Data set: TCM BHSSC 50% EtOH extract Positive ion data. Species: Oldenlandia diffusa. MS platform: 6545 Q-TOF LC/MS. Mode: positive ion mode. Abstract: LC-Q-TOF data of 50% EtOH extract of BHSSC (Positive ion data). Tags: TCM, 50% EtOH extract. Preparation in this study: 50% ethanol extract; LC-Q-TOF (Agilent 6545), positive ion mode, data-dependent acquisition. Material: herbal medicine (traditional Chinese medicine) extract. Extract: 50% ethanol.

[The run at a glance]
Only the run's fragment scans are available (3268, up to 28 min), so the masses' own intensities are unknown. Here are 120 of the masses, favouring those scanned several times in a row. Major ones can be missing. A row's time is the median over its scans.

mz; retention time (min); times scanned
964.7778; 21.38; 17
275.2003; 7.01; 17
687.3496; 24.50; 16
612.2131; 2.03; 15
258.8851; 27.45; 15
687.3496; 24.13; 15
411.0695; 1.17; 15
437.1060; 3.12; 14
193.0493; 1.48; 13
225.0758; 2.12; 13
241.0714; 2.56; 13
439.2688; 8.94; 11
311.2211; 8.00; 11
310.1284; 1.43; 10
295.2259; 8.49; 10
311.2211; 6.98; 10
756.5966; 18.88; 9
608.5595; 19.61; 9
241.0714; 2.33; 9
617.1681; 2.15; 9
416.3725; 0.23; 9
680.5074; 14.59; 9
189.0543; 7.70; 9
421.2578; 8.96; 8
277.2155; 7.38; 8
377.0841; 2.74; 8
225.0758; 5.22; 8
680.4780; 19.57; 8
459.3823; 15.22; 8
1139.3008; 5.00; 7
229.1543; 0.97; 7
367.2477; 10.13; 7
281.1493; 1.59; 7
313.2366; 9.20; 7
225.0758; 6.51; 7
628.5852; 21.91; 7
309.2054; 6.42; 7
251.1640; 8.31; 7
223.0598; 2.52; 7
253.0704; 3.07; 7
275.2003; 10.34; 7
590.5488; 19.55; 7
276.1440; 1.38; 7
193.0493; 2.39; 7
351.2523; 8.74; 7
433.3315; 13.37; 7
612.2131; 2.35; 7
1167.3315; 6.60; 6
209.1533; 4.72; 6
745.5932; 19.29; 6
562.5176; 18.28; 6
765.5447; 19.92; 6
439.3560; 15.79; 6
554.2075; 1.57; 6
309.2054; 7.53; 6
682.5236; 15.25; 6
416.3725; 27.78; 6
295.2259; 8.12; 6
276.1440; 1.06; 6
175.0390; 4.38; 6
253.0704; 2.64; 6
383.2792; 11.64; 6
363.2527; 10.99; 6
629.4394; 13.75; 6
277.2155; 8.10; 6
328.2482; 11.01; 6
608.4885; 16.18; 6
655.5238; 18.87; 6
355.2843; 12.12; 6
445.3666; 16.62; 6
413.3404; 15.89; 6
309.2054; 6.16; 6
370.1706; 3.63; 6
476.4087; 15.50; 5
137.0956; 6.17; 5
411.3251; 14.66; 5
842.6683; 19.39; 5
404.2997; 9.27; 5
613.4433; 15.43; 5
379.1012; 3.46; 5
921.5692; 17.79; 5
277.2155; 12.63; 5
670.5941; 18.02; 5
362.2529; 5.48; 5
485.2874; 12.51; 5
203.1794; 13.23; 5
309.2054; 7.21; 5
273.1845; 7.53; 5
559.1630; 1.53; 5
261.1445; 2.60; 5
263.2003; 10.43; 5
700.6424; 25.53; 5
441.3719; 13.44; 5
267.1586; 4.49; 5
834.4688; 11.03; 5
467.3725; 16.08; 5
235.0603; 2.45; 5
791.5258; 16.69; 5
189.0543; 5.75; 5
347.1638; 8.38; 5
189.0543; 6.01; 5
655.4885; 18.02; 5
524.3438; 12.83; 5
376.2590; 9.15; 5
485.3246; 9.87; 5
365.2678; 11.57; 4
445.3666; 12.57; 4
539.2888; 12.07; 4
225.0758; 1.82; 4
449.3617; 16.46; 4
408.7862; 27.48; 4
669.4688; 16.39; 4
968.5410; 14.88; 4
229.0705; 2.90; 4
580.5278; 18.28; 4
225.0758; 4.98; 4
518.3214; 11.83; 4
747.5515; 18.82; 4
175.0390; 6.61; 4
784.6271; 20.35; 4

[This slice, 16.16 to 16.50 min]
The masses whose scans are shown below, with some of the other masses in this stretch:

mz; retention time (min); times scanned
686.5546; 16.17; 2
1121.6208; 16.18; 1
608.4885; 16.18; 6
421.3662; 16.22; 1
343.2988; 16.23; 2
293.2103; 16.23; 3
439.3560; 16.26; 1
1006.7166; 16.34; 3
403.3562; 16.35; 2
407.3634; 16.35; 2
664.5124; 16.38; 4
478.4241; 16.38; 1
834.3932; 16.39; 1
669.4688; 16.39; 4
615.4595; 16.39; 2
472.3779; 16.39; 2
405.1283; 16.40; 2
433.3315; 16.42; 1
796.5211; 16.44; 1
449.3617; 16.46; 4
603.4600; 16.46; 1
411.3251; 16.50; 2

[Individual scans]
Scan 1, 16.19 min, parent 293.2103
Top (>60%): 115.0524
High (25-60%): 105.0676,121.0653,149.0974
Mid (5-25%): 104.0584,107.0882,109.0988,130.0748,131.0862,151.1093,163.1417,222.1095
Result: The ion is C18H29O3+. This scan alone may not settle the call. Some main peaks are unassigned, so the spectrum may be mixed.

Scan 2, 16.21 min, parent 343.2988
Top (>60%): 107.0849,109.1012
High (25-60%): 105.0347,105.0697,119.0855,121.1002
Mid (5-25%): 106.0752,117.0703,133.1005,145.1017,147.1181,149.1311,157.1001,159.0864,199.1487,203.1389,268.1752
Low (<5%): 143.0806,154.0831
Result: The ion is C24H39O+. Estimated probability 0.91.
Assigned peaks: 105.0697 C8H9+; 107.0849 C8H11+; 109.1012 C8H13+; 119.0855 C9H11+; 149.1311 C11H17+; 157.1001 C12H13+

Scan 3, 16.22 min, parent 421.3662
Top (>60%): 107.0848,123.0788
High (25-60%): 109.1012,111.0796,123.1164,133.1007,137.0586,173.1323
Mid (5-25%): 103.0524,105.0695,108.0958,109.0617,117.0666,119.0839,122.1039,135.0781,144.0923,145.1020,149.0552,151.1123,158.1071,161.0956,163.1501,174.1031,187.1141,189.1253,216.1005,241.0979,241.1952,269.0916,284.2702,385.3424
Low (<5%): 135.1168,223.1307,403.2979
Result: Best ion formula, uncertain: C27H49O3+. Estimated probability 0.72. Class: Steroids and steroid derivatives.
Assigned peaks: 105.0695 C8H9+; 107.0848 C8H11+; 109.1012 C8H13+; 111.0796 C7H11O+; 123.1164 C9H15+; 137.0586 C8H9O2+; 144.0923 C11H12+•; 161.0956 C11H13O+; 173.1323 C13H17+; 174.1031 C12H14O+•
Ranked candidates for C27H48O3 [M+H]+: Cholestane-3,5,6-triol, CC(C)CCCC(C)C1CCC2C3CC(O)C4(O)CC(O)CCC4(C)C3CCC12C: 0.46; something else: 0.54

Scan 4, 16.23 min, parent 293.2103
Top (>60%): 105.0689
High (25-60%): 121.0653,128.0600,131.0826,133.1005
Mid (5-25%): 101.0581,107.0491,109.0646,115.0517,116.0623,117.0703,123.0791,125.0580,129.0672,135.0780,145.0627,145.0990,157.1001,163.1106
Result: The ion is C18H29O3+. Estimated probability 0.97.
Assigned peaks: 105.0689 C8H9+; 107.0491 C7H7O+; 109.0646 C7H9O+; 123.0791 C8H11O+; 157.1001 C12H13+; 163.1106 C11H15O+

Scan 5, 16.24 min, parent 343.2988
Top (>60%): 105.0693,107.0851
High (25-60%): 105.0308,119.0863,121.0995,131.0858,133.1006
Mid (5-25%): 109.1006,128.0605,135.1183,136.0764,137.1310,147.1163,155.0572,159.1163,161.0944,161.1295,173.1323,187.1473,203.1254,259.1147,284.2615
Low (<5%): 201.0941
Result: Best ion formula, uncertain: C24H39O+. Estimated probability 0.73.
Assigned peaks: 105.0693 C8H9+; 107.0851 C8H11+; 109.1006 C8H13+; 128.0605 C10H8+•; 131.0858 C10H11+; 137.1310 C10H17+; 147.1163 C11H15+; 159.1163 C12H15+; 161.0944 C11H13O+; 173.1323 C13H17+; 187.1473 C14H19+

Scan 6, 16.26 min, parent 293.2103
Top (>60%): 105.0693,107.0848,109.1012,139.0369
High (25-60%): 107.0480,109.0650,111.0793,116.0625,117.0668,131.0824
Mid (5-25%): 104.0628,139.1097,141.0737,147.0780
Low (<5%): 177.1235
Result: Best ion formula, uncertain: C18H29O3+. Estimated probability 0.89.
Assigned peaks: 105.0693 C8H9+; 107.0480 C7H7O+; 107.0848 C8H11+; 109.0650 C7H9O+; 109.1012 C8H13+; 111.0793 C7H11O+

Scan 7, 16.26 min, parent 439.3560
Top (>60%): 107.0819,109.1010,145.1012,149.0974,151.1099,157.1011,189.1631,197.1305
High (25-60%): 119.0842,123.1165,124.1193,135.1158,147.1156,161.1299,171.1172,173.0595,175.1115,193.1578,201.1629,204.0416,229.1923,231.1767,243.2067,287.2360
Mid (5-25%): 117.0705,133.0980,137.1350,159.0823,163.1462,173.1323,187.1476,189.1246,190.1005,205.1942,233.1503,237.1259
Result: The ion is C30H47O2+. Estimated probability 0.98.
Assigned peaks: 109.1010 C8H13+; 119.0842 C9H11+; 123.1165 C9H15+; 135.1158 C10H15+; 145.1012 C11H13+; 147.1156 C11H15+; 157.1011 C12H13+; 173.0595 C11H9O2+; 173.1323 C13H17+; 175.1115 C12H15O+; 187.1476 C14H19+; 189.1631 C14H21+; 193.1578 C13H21O+; 197.1305 C15H17+; 201.1629 C15H21+; 205.1942 C15H25+; 237.1259 C17H17O+; 287.2360 C20H31O+

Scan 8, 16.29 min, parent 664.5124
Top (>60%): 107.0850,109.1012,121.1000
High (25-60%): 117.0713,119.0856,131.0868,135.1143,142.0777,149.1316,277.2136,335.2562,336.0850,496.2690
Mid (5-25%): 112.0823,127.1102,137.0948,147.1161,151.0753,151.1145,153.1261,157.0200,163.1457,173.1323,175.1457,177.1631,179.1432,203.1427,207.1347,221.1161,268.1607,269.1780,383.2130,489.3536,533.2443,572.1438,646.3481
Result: Best ion formula, uncertain: C39H70NO7+. Estimated probability 0.59.
Assigned peaks: 107.0850 C8H11+; 109.1012 C8H13+; 119.0856 C9H11+; 127.1102 C8H15O+; 137.0948 C9H13O+; 142.0777 C11H10+•; 147.1161 C11H15+; 149.1316 C11H17+; 151.0753 C9H11O2+; 153.1261 C10H17O+; 173.1323 C13H17+; 177.1631 C13H21+; 203.1427 C14H19O+; 221.1161 C13H17O3+; 335.2562 C21H35O3+; 489.3536 C30H49O5+

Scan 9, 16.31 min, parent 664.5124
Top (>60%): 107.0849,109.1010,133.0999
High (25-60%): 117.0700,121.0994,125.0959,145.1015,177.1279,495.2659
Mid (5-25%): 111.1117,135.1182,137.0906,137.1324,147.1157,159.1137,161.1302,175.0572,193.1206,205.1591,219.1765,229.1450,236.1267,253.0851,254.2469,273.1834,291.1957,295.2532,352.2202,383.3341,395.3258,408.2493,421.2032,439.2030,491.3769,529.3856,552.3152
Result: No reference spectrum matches. Formula: undetermined. By mass alone: 147.1157 C11H15+, 137.1324 C10H17+, 125.0959 C8H13O+, 109.1010 C8H13+, 107.0849 C8H11+.

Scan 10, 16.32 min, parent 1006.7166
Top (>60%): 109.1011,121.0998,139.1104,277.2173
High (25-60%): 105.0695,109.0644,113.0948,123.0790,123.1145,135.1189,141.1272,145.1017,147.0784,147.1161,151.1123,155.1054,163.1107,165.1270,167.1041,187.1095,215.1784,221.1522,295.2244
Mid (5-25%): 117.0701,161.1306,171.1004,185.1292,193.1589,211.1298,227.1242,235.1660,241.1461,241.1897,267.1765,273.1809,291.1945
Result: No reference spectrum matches. Formula: undetermined. By mass alone: 171.1004 C9H15O3+, 165.1270 C11H17O+, 163.1107 C11H15O+, 147.1161 C11H15+, 141.1272 C9H17O+, 109.1011 C8H13+, 109.0644 C7H9O+, 105.0695 C8H9+.

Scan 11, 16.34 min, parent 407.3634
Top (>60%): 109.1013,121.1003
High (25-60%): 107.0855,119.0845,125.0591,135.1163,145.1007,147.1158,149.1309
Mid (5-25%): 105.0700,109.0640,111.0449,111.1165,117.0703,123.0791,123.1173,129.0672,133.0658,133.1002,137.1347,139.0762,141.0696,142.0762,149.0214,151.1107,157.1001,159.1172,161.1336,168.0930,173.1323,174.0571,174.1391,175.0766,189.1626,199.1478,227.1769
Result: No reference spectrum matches. Formula: undetermined. By mass alone: 157.1001 C12H13+, 151.1107 C10H15O+, 147.1158 C11H15+, 145.1007 C11H13+, 141.0696 C11H9+, 135.1163 C10H15+, 125.0591 C7H9O2+, 119.0845 C9H11+, 111.1165 C8H15+, 109.0640 C7H9O+, 107.0855 C8H11+.

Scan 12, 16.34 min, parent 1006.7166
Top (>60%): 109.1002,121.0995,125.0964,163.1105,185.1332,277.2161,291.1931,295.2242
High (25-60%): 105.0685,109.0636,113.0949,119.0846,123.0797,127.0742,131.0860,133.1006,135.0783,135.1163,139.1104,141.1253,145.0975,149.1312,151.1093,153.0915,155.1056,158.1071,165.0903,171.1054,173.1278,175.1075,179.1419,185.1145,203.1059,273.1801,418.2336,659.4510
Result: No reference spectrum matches. Formula: undetermined. By mass alone: 173.1278 C8H17N2O2+, 165.0903 C10H13O2+, 163.1105 C11H15O+, 155.1056 C9H15O2+, 149.1312 C11H17+, 135.1163 C10H15+, 123.0797 C8H11O+, 119.0846 C9H11+, 109.1002 C8H13+.

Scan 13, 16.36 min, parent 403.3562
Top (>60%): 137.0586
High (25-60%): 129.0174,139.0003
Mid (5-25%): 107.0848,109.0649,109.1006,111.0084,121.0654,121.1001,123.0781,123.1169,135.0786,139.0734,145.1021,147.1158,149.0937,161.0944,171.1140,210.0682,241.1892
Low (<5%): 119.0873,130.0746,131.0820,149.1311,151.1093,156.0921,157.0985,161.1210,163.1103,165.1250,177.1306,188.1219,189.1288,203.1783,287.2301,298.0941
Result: Ion C27H47O2+, likely [M+H]+ of C27H46O2; structure open. Estimated probability 0.90.
Assigned peaks: 107.0848 C8H11+; 109.0649 C7H9O+; 109.1006 C8H13+; 123.1169 C9H15+; 137.0586 C8H9O2+; 147.1158 C11H15+; 161.0944 C11H13O+; 163.1103 C11H15O+
Ranked candidates for C27H46O2 [M+H]+: 25-Hydroxycholesterol, CC(CCCC(C)(C)O)C1CCC2C3CC=C4CC(O)CCC4(C)C3CCC12C: 0.24; delta-Tocopherol, Cc1cc(O)cc2c1OC(C)(CCCC(C)CCCC(C)CCCC(C)C)CC2: 0.19; 2-methyl-6-phytylhydroquinone, CC(=CCc1cc(O)cc(C)c1O)CCCC(C)CCCC(C)CCCC(C)C: 0.07; 2-hexadecyl-2,8-dimethyl-3,4-dihydrochromen-6-ol, CCCCCCCCCCCCCCCCC1(C)CCc2cc(O)cc(C)c2O1: 0.03; something else: 0.47

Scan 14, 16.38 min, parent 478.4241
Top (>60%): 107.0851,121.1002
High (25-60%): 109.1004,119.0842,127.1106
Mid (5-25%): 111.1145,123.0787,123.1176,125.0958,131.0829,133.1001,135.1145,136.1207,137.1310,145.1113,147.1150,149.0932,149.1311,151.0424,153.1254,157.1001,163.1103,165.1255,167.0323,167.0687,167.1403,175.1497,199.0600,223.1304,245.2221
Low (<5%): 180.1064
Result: The ion is C30H56NO3+. Estimated probability 0.93.
Assigned peaks: 107.0851 C8H11+; 109.1004 C8H13+; 119.0842 C9H11+; 125.0958 C8H13O+; 127.1106 C8H15O+; 137.1310 C10H17+; 149.1311 C11H17+; 157.1001 C12H13+; 163.1103 C11H15O+; 167.0687 C9H11O3+

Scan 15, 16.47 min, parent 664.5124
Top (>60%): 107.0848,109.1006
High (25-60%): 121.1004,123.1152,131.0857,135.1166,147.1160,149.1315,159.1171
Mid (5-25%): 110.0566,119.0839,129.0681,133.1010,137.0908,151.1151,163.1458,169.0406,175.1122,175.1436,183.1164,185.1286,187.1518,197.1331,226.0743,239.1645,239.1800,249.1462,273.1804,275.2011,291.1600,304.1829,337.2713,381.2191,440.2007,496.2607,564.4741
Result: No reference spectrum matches. Formula: undetermined. By mass alone: 149.1315 C11H17+, 147.1160 C11H15+, 135.1166 C10H15+, 109.1006 C8H13+, 107.0848 C8H11+.

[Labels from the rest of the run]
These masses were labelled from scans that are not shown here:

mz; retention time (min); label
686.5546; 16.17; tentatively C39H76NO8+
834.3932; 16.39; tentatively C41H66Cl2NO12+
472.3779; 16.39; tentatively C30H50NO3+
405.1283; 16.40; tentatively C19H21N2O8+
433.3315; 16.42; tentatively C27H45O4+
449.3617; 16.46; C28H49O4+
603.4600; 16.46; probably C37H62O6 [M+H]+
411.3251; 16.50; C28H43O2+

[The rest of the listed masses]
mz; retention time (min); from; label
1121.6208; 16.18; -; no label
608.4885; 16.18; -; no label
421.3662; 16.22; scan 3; tentatively C27H49O3+
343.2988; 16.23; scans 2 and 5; C24H39O+
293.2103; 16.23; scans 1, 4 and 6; probably C18H29O3+ (the spectrum may be mixed)
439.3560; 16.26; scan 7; C30H47O2+
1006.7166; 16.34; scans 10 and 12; no label
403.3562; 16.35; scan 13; probably C27H46O2 [M+H]+
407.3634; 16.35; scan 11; no label
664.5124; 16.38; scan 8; tentatively C39H70NO7+
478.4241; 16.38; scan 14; C30H56NO3+
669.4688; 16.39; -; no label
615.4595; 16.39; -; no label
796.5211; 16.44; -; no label